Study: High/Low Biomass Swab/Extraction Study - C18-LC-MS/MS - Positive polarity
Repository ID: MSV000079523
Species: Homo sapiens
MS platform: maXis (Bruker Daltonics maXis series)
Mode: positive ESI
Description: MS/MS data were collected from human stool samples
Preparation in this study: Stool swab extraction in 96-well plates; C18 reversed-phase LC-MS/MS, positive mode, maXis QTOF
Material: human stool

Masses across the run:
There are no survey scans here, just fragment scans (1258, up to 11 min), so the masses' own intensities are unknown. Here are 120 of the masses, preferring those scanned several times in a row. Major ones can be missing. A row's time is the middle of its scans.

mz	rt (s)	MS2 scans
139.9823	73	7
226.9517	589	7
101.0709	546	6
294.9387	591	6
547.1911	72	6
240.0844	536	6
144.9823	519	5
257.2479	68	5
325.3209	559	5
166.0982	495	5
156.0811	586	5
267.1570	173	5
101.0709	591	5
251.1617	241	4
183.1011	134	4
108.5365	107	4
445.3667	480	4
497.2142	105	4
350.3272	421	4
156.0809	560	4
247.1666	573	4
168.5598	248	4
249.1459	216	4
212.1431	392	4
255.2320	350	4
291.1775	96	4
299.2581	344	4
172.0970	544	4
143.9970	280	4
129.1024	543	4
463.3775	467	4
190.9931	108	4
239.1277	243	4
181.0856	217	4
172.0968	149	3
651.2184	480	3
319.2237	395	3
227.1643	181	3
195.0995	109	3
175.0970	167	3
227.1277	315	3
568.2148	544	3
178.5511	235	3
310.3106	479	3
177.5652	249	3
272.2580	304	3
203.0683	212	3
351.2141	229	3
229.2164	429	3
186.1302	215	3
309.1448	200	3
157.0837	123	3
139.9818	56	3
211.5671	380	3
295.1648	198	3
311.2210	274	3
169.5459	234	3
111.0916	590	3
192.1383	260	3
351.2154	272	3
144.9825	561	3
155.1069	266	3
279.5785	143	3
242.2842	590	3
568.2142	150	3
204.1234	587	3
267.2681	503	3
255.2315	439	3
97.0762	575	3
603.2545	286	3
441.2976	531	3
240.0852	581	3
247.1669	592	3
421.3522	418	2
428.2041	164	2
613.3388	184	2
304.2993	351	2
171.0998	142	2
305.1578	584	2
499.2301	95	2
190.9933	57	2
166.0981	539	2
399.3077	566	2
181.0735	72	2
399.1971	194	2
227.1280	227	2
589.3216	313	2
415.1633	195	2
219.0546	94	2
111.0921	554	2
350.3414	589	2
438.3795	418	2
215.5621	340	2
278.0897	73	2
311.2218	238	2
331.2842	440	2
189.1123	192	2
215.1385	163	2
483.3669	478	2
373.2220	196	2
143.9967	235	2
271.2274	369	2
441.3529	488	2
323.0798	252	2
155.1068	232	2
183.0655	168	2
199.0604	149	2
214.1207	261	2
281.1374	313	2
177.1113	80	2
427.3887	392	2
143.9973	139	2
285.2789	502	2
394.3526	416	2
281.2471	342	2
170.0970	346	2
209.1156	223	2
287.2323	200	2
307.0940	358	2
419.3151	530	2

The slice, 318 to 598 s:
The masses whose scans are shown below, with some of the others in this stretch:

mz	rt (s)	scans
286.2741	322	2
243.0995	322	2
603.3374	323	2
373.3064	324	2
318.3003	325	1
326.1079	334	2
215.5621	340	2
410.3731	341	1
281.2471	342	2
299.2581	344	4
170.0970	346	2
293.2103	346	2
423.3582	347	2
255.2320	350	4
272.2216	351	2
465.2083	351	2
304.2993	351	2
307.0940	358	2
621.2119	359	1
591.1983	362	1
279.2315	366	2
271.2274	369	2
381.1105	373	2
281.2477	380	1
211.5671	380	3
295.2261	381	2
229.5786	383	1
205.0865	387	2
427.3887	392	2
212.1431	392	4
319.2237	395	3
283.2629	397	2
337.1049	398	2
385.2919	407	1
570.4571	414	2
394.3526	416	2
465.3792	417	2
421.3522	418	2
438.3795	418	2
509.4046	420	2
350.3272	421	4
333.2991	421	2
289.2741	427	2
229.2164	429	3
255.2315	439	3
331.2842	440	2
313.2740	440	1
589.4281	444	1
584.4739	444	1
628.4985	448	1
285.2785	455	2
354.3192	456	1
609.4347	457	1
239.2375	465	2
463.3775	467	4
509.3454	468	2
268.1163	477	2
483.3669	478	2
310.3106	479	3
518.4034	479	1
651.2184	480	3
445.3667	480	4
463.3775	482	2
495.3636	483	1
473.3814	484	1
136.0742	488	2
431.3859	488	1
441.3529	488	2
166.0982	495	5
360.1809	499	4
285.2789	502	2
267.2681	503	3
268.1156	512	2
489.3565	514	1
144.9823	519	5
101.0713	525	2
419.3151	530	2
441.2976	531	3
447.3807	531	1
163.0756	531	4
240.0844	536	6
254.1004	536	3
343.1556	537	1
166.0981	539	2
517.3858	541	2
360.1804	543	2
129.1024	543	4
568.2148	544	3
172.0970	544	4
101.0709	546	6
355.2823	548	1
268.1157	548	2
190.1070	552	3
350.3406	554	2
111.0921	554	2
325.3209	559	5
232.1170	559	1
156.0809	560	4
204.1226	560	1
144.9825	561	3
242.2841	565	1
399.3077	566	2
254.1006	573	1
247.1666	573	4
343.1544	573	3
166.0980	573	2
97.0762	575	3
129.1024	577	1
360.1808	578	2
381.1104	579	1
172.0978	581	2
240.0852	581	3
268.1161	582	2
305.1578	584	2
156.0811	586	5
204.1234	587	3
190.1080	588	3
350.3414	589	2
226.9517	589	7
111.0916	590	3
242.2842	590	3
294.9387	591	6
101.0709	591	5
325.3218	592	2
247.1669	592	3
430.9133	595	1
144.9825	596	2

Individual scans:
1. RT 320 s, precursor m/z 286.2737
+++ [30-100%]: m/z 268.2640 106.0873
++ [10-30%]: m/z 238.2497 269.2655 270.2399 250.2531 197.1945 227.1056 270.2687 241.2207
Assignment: The ion is C17H36NO2+.
Assigned peaks: 106.0873 = C4H12NO2+; 250.2531 = C17H32N+ (loss of 2 H2O); 268.2640 = C17H34NO+ (loss of H2O)

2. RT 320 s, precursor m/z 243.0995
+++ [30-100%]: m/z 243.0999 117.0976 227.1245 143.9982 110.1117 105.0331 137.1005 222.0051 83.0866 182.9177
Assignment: Tentative composition C13H16NaO3+. This ion alone may not settle the call. Some main peaks are unassigned, so the spectrum may be mixed.

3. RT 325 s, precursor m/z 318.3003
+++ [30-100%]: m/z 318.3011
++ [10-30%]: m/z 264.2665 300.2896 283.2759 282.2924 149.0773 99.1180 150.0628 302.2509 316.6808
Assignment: Tentative composition C18H40NO3+.

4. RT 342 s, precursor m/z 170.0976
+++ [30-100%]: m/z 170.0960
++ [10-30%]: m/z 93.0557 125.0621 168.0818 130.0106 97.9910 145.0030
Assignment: Tentative composition C12H12N+.

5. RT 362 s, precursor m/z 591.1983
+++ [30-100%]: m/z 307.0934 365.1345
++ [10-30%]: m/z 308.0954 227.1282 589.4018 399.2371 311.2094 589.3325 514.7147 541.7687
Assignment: The ion is C34H32NaO8+. This ion alone may not settle the call. Some main peaks are unassigned, so the spectrum may be mixed.

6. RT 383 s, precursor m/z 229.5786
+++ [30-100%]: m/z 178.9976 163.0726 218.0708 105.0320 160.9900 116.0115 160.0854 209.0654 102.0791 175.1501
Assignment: No confident match or formula.

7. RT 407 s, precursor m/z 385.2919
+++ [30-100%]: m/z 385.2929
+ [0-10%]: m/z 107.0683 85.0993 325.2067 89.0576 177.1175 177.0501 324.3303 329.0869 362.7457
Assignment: No annotation.

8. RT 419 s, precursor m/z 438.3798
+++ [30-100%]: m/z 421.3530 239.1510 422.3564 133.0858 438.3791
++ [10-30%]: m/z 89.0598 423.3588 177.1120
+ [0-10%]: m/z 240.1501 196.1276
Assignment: C23H52NO6+; most likely C23H48O6 as [M+NH4]+. No structure assigned. Class: Organooxygen compounds.
Assigned peaks: 239.1510 = C10H23O6+; 421.3530 = C23H49O6+ (loss of NH3); 438.3791 = C23H52NO6+ (precursor)
Structure candidates for C23H48O6 [M+NH4]+, most likely first: 2-[2-[2-[2-(2-tridecoxyethoxy)ethoxy]ethoxy]ethoxy]ethanol, CCCCCCCCCCCCCOCCOCCOCCOCCOCCO 0.37; CCCCCCCCCCC(C)COCCOCCOCCOCCOCCO (in silico) 0.03; not listed 0.60

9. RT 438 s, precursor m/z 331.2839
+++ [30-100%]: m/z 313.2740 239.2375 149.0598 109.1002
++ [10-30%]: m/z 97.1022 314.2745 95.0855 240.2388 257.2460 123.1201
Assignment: Level 3: C19H38O4 | [M+H]+ | MG 16:0 or isomer. Could also be Ceratodictyol. Belongs to monoacylglycerol.
Assigned peaks: 95.0855 = C7H11+; 97.1022 = C7H13+; 109.1002 = C8H13+; 239.2375 = C16H31O+ (loss of C3H8O3); 257.2460 = C16H33O2+ (loss of C3H6O2); 313.2740 = C19H37O3+ (loss of H2O)

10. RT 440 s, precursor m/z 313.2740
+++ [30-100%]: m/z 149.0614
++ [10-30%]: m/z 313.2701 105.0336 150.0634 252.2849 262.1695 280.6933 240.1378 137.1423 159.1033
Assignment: Comes out with scan 9, and the two masses fit one molecule, C19H38O4, as [M+H]+ there and [M+H-H2O]+ here. The ion is then C19H37O3+.

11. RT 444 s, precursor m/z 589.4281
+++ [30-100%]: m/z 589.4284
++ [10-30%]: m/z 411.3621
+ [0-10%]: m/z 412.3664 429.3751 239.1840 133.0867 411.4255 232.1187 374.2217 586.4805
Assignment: C30H62NaO9+; most likely C30H62O9 as [M+Na]+. No structure assigned. Class: Organooxygen compounds. This ion alone may not settle the call.
Assigned peaks: 133.0867 = C6H13O3+; 429.3751 = C29H49O2+; 589.4284 = C30H62NaO9+ (precursor)

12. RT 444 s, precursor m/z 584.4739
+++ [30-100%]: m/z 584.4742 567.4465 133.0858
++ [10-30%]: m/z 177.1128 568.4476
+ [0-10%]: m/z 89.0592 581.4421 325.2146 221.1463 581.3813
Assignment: Comes out with scan 11, and together they fit one molecule, C30H62O9, as [M+Na]+ there and [M+NH4]+ here. Likely CCCCCCCCCCCCCCOCCOCCOCCOCCOCCOCCOCCOCCO or a close isomer (C30H62O9, [M+NH4]+).
Assigned peaks: 89.0592 = C4H9O2+; 133.0858 = C6H13O3+; 177.1128 = C8H17O4+; 567.4465 = C30H63O9+ (loss of NH3); 584.4742 = C30H66NO9+ (precursor)

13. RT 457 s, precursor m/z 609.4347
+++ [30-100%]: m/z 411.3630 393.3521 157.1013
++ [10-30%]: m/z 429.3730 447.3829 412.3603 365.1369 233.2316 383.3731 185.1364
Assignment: Tentative composition C35H61O8+. A better scan would help confirm this. Some main peaks are unassigned, so the spectrum may be mixed.

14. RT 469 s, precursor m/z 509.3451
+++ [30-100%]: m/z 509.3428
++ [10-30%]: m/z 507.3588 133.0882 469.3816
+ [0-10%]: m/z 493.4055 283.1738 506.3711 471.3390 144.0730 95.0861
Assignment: By mass alone: 95.0861 C7H11+.

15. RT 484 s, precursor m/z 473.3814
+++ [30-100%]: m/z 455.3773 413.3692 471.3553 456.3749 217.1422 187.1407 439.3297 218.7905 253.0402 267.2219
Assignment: Tentative composition C27H53O6+. A better scan would help confirm this. Some main peaks are unassigned, so the spectrum may be mixed.

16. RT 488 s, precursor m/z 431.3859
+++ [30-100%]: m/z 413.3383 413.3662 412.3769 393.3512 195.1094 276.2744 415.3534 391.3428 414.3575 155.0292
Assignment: Tentative composition C29H51O2+. A better scan would help confirm this. Some main peaks are unassigned, so the spectrum may be mixed.

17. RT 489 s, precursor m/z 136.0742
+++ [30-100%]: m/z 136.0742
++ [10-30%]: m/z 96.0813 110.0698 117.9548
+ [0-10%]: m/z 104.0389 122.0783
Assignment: Tentative composition C6H11NNaO+.
Assigned peaks: 96.0813 = C6H10N+ (loss of HNaO); 136.0742 = C6H11NNaO+ (precursor)

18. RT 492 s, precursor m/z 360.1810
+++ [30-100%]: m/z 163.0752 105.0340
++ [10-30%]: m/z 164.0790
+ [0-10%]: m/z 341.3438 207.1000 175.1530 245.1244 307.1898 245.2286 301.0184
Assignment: The ion is C20H26NO5+.
Assigned peaks: 105.0340 = C7H5O+; 163.0752 = C10H11O2+; 207.1000 = C12H15O3+

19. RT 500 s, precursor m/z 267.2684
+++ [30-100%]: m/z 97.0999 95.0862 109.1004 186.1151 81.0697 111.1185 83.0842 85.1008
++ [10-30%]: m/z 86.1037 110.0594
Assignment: The ion is C18H35O+.
Assigned peaks: 81.0697 = C6H9+; 83.0842 = C6H11+; 85.1008 = C6H13+; 95.0862 = C7H11+; 97.0999 = C7H13+; 109.1004 = C8H13+

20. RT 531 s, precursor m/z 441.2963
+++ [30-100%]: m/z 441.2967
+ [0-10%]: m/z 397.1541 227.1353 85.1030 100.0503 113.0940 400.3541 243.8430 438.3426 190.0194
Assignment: Tentative composition C26H42NaO4+. This ion alone may not settle the call.

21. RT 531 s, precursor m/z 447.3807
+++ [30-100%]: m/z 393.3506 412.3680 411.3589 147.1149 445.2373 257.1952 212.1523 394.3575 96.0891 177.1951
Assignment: Tentative composition C29H51O3+. A better scan would help confirm this. Some main peaks are unassigned, so the spectrum may be mixed.

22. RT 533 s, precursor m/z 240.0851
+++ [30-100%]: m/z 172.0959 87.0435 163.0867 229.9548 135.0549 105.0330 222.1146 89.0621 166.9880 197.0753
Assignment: By mass alone: 87.0435 C4H7O2+.

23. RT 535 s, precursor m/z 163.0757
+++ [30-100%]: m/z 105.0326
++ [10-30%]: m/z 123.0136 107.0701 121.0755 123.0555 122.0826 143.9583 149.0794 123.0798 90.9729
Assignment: Tentative composition C10H11O2+. Possibly formed in the source.

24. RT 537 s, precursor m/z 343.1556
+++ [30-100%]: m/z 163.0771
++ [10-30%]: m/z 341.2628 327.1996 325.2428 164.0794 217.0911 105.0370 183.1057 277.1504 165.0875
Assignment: Likely Di(propylene glycol) dibenzoate, CC(COCC(C)OC(=O)c1ccccc1)OC(=O)c1ccccc1 or a close isomer (C20H22O5, [M+H]+).

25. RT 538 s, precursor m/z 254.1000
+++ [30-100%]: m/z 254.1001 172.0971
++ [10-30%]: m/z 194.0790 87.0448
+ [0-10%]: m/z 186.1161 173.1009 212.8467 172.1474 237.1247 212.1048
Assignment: [M+Na]+ of C10H17NO5; best candidate, uncertain: 2-[acetyl(2-acetyloxyethyl)amino]ethyl acetate, CC(=O)OCCN(CCOC(C)=O)C(C)=O. Class: Carboxylic acids and derivatives. A better scan would help confirm this.
Assigned peaks: 87.0448 = C4H7O2+; 172.0971 = C8H14NO3+ (loss of C2H3NaO2); 194.0790 = C8H13NNaO3+ (loss of C2H4O2); 254.1001 = C10H17NNaO5+ (precursor)
Structure candidates for C10H17NO5 [M+Na]+, most likely first: 2-[acetyl(2-acetyloxyethyl)amino]ethyl acetate, CC(=O)OCCN(CCOC(C)=O)C(C)=O 0.53; not listed 0.47

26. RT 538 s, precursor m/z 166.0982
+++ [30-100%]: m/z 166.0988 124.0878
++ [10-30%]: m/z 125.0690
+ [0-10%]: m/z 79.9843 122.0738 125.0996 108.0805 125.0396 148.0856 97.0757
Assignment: Tentative composition C8H12N3O+. A better scan would help confirm this.
Assigned peaks: 97.0757 = C5H9N2+ (loss of C3H3NO); 108.0805 = C7H10N+ (loss of CH2N2O); 124.0878 = C6H10N3+ (loss of C2H2O); 148.0856 = C8H10N3+ (loss of H2O); 166.0988 = C8H12N3O+ (precursor)

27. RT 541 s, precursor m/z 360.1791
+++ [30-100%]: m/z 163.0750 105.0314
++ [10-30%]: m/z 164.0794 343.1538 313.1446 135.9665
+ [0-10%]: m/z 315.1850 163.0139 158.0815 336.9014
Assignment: Tentative composition C20H26NO5+.
Assigned peaks: 158.0815 = C7H12NO3+; 163.0750 = C10H11O2+; 313.1446 = C19H21O4+ (loss of CH5NO); 343.1538 = C20H23O5+ (loss of NH3)

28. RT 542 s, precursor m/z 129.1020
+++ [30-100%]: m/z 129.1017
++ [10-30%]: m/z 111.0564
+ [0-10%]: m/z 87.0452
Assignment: The ion is C6H13N2O+. A better scan would help confirm this.

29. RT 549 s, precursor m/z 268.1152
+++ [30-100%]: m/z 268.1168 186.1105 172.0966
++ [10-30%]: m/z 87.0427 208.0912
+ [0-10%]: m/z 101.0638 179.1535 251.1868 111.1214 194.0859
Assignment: C11H19NNaO5+; most likely C11H19NO5 as [M+Na]+. No structure assigned. Class: Carboxylic acids and derivatives. A better scan would help confirm this.
Assigned peaks: 87.0427 = C4H7O2+; 172.0966 = C8H14NO3+ (loss of C3H5NaO2); 186.1105 = C7H17NNaO3+ (loss of C4H2O2); 268.1168 = C11H19NNaO5+ (precursor)
Structure candidates for C11H19NO5 [M+Na]+, most likely first: CCC(=O)OCCN(CCOC(C)=O)C(C)=O (in silico) 0.09; 2-[formyl(2-propanoyloxyethyl)amino]ethyl propanoate, CCC(=O)OCCN(C=O)CCOC(=O)CC 0.08; not listed 0.83

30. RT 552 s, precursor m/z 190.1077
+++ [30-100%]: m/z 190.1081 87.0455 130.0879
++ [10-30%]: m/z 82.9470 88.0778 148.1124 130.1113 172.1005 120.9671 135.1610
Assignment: Tentative composition C8H16NO4+.

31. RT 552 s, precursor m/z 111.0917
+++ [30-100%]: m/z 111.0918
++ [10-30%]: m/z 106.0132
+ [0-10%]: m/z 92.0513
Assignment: Tentative composition C6H11N2+. A better scan would help confirm this.

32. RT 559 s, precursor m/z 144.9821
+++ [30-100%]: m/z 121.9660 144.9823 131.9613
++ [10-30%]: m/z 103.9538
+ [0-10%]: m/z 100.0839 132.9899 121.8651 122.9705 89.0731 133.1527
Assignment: Reads as inorganic or metal-containing ion.

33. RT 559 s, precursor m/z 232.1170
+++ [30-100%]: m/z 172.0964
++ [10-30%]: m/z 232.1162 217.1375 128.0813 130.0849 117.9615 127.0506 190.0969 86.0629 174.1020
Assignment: Tentative composition C10H18NO5+. A better scan would help confirm this.

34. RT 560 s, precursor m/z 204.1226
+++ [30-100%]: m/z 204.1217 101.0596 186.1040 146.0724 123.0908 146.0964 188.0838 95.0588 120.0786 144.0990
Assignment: Tentative composition C9H18NO4+. A better scan would help confirm this. Some main peaks are unassigned, so the spectrum may be mixed.

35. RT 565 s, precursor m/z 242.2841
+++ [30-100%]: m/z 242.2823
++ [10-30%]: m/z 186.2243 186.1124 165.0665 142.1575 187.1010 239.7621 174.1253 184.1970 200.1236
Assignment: Tentative composition C16H36N+.

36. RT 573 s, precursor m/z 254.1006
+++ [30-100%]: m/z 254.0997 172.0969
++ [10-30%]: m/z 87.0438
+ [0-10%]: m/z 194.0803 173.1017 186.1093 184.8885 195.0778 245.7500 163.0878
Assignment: [M+Na]+ of C10H17NO5; best candidate, uncertain: 2-[acetyl(2-acetyloxyethyl)amino]ethyl acetate, CC(=O)OCCN(CCOC(C)=O)C(C)=O. Class: Carboxylic acids and derivatives. A better scan would help confirm this.
Assigned peaks: 87.0438 = C4H7O2+; 172.0969 = C8H14NO3+ (loss of C2H3NaO2); 254.0997 = C10H17NNaO5+ (precursor)
Structure candidates for C10H17NO5 [M+Na]+, most likely first: 2-[acetyl(2-acetyloxyethyl)amino]ethyl acetate, CC(=O)OCCN(CCOC(C)=O)C(C)=O 0.52; not listed 0.48

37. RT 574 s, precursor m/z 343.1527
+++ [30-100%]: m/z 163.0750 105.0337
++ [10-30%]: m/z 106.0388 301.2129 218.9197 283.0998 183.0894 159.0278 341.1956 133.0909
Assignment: Tentative composition C20H23O5+. A better scan would help confirm this. Some main peaks are unassigned, so the spectrum may be mixed.

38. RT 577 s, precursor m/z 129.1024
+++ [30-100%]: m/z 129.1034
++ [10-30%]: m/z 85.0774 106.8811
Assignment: C6H13N2O+; most likely C6H12N2O as [M+H]+. No structure assigned. A better scan would help confirm this.
Assigned peaks: 85.0774 = C4H9N2+ (loss of C2H4O); 129.1034 = C6H13N2O+ (precursor)

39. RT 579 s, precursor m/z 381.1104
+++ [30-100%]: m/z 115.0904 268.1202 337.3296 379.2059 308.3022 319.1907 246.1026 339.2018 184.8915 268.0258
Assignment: Tentative composition C20H22KO5+. This ion alone may not settle the call. Some main peaks are unassigned, so the spectrum may be mixed.

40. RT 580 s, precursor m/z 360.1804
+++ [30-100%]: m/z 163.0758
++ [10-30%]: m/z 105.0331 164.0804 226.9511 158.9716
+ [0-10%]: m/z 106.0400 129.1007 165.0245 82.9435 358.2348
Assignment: Tentative composition C20H26NO5+.
Assigned peaks: 105.0331 = C7H5O+; 163.0758 = C10H11O2+

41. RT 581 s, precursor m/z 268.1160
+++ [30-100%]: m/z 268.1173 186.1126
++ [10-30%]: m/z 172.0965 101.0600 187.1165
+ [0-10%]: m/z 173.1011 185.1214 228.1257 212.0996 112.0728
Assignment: C11H19NNaO5+; most likely C11H19NO5 as [M+Na]+. No structure assigned. Class: Carboxylic acids and derivatives. A better scan would help confirm this.
Assigned peaks: 101.0600 = C5H9O2+; 112.0728 = C4H11NNaO+; 172.0965 = C8H14NO3+ (loss of C3H5NaO2); 186.1126 = C9H16NO3+ (loss of C2H3NaO2); 268.1173 = C11H19NNaO5+ (precursor)
Structure candidates for C11H19NO5 [M+Na]+, most likely first: CCC(=O)OCCN(CCOC(C)=O)C(C)=O (in silico) 0.10; 2-[formyl(2-propanoyloxyethyl)amino]ethyl propanoate, CCC(=O)OCCN(C=O)CCOC(=O)CC 0.08; not listed 0.82

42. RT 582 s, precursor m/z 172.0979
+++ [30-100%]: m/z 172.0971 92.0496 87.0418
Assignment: C8H14NO3+; most likely C8H13NO3 as [M+H]+. No structure assigned. A better scan would help confirm this.
Assigned peaks: 92.0496 = C6H6N+; 172.0971 = C8H14NO3+ (precursor)

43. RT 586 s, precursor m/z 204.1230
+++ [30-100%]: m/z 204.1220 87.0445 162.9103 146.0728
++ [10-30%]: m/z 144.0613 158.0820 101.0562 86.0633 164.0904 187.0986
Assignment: Tentative composition C9H18NO4+.

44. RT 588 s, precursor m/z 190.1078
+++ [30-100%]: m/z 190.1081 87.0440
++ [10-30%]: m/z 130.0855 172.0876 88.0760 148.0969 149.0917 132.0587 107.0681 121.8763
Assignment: Tentative composition C8H16NO4+.

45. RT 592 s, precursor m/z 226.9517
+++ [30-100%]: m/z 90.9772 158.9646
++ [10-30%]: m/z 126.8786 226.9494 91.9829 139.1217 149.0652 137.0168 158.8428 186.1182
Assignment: Reads as salt cluster ion. A better scan would help confirm this.

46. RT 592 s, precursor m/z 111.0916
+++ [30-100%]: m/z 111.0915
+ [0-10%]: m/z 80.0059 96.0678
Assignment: The ion is C6H11N2+. A better scan would help confirm this.

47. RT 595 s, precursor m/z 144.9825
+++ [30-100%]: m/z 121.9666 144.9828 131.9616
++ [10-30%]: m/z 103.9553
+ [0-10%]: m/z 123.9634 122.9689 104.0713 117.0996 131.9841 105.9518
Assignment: Probably not a sample metabolite as such: iron adduct ion, FeC3H7NO2+. A better scan would help confirm this.

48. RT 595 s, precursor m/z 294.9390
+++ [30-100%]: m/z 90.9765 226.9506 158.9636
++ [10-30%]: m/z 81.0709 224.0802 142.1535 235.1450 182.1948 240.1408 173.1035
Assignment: By mass alone: 81.0709 C6H9+.

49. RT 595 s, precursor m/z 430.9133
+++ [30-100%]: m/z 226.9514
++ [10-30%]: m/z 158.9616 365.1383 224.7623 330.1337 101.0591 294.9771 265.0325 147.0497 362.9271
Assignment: Reads as salt cluster ion. A better scan would help confirm this.

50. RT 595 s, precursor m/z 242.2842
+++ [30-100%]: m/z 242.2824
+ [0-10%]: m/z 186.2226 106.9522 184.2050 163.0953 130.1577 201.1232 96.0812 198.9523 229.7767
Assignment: The ion is C16H36N+.

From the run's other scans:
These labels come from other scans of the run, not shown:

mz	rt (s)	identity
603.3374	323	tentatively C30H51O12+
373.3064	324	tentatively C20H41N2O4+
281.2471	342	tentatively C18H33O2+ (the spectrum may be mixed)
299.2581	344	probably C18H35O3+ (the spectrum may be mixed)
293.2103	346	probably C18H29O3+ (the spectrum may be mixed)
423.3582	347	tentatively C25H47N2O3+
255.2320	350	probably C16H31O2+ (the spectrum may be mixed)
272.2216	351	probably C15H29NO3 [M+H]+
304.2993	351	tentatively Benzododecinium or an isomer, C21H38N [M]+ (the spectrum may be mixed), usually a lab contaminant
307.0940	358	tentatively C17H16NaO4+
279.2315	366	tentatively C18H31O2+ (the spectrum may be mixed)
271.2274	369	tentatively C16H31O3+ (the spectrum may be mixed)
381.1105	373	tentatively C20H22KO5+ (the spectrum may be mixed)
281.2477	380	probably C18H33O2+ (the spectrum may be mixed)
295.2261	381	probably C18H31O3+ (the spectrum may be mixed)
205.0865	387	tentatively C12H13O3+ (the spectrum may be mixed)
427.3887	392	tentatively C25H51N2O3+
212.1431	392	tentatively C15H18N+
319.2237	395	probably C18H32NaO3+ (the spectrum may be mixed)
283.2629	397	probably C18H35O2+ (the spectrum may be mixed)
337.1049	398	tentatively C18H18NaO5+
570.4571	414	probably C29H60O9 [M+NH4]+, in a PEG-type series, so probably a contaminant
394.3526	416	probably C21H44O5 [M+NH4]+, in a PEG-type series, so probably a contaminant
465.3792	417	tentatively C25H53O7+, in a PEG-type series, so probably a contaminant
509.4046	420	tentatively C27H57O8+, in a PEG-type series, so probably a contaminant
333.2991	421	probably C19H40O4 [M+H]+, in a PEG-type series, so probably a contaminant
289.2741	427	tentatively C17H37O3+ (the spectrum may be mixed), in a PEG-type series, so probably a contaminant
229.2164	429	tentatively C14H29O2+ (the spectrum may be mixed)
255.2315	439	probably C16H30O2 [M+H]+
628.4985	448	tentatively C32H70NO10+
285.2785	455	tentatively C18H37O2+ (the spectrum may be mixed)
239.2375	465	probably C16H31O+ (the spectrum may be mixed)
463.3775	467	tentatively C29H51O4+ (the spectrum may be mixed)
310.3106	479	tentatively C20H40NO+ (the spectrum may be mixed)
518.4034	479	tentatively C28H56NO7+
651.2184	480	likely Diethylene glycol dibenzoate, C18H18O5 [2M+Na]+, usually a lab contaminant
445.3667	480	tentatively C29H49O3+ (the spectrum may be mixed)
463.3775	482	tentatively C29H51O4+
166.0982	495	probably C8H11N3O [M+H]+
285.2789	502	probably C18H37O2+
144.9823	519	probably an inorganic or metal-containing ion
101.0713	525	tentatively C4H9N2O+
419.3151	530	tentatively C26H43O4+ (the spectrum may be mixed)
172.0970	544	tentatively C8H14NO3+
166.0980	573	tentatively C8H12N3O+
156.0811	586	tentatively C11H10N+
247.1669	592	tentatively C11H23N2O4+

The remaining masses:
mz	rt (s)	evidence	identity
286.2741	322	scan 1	C17H36NO2+
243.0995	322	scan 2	tentatively C13H16NaO3+ (the spectrum may be mixed)
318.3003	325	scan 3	tentatively C18H40NO3+
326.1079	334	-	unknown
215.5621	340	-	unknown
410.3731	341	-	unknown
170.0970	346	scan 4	tentatively C12H12N+
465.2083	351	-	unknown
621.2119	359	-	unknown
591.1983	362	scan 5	probably C34H32NaO8+ (the spectrum may be mixed)
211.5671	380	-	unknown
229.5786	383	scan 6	unknown
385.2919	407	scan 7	unknown
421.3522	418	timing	probably [M+H]+ of the molecule that gives 438.3795 (C23H48O6), in a PEG-type series, so probably a contaminant
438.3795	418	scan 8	probably C23H48O6 [M+NH4]+, in a PEG-type series, so probably a contaminant
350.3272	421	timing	probably [M+NH4]+ of the molecule that gives 333.2991 (C19H40O4), in a PEG-type series, so probably a contaminant
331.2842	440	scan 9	tentatively MG 16:0 or an isomer, C19H38O4 [M+H]+
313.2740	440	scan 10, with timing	probably [M+H-H2O]+ of the molecule that gives 331.2842 (tentatively MG 16:0 or an isomer)
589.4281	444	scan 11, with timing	probably [M+Na]+ of the molecule that gives 584.4739 (likely CCCCCCCCCCCCCCOCCOCCOCCOCCOCCOCCOCCOCCO or an isomer), usually a lab contaminant
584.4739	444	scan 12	likely CCCCCCCCCCCCCCOCCOCCOCCOCCOCCOCCOCCOCCO or an isomer, C30H62O9 [M+NH4]+, usually a lab contaminant
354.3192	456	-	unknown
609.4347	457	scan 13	tentatively C35H61O8+ (the spectrum may be mixed)
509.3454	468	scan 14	unknown
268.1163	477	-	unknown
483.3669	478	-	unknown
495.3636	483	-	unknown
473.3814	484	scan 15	tentatively C27H53O6+ (the spectrum may be mixed)
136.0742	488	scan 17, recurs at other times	tentatively C6H11NNaO+ (perhaps background, or a peak's tail)
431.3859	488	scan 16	tentatively C29H51O2+ (the spectrum may be mixed)
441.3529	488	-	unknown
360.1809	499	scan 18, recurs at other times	C20H26NO5+ (perhaps background, or a peak's tail)
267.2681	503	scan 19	C18H35O+
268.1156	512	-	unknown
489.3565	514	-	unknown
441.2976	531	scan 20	tentatively C26H42NaO4+
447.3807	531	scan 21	tentatively C29H51O3+ (the spectrum may be mixed)
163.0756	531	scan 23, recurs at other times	tentatively C10H11O2+ (perhaps background, or a peak's tail)
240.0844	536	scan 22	unknown
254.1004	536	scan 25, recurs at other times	tentatively 2-[acetyl(2-acetyloxyethyl)amino]ethyl acetate, C10H17NO5 [M+Na]+, usually a lab contaminant (perhaps background, or a peak's tail)
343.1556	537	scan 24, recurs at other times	likely Di(propylene glycol) dibenzoate or an isomer, C20H22O5 [M+H]+, usually a lab contaminant (perhaps background, or a peak's tail)
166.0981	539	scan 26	tentatively C8H12N3O+
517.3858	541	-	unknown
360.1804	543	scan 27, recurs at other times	tentatively C20H26NO5+ (perhaps background, or a peak's tail)
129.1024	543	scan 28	probably C6H13N2O+
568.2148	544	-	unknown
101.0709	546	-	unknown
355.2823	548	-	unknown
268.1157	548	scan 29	probably C11H19NO5 [M+Na]+
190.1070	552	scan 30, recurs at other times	tentatively C8H16NO4+ (perhaps background, or a peak's tail)
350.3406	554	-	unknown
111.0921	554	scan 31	tentatively C6H11N2+
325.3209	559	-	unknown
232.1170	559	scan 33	tentatively C10H18NO5+
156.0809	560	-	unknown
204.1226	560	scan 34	tentatively C9H18NO4+ (the spectrum may be mixed)
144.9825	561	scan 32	probably an inorganic or metal-containing ion
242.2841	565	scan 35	tentatively C16H36N+
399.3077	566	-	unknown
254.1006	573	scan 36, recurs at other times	tentatively 2-[acetyl(2-acetyloxyethyl)amino]ethyl acetate, C10H17NO5 [M+Na]+, usually a lab contaminant (perhaps background, or a peak's tail)
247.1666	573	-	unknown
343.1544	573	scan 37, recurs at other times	tentatively C20H23O5+ (the spectrum may be mixed) (perhaps background, or a peak's tail)
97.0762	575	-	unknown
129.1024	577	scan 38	probably C6H12N2O [M+H]+
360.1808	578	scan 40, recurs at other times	tentatively C20H26NO5+ (perhaps background, or a peak's tail)
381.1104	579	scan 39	tentatively C20H22KO5+ (the spectrum may be mixed)
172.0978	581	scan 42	probably C8H13NO3 [M+H]+
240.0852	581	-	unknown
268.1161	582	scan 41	probably C11H19NO5 [M+Na]+
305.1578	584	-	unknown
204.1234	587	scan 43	tentatively C9H18NO4+
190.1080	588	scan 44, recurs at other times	tentatively C8H16NO4+ (perhaps background, or a peak's tail)
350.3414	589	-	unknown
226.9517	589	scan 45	probably a salt cluster ion
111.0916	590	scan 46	probably C6H11N2+
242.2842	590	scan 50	probably C16H36N+
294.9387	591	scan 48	unknown
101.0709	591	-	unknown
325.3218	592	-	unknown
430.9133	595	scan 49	probably a salt cluster ion
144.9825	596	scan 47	probably an iron adduct ion

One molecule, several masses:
- At 418 s, 2 masses probably come from one molecule, C23H48O6, in a PEG-type series, so probably a contaminant: 438.3795 [M+NH4]+ and 421.3522 [M+H]+.
- At 421 s, 2 masses probably come from one molecule, C19H40O4, in a PEG-type series, so probably a contaminant: 333.2991 [M+H]+ and 350.3272 [M+NH4]+.
- At 440 s, 2 masses probably come from one molecule, tentatively MG 16:0 or an isomer (C19H38O4): 331.2842 [M+H]+ and 313.2740 [M+H-H2O]+.
- At 444 s, 2 masses probably come from one molecule, likely CCCCCCCCCCCCCCOCCOCCOCCOCCOCCOCCOCCOCCO or an isomer (C30H62O9), usually a lab contaminant: 584.4739 [M+NH4]+ and 589.4281 [M+Na]+.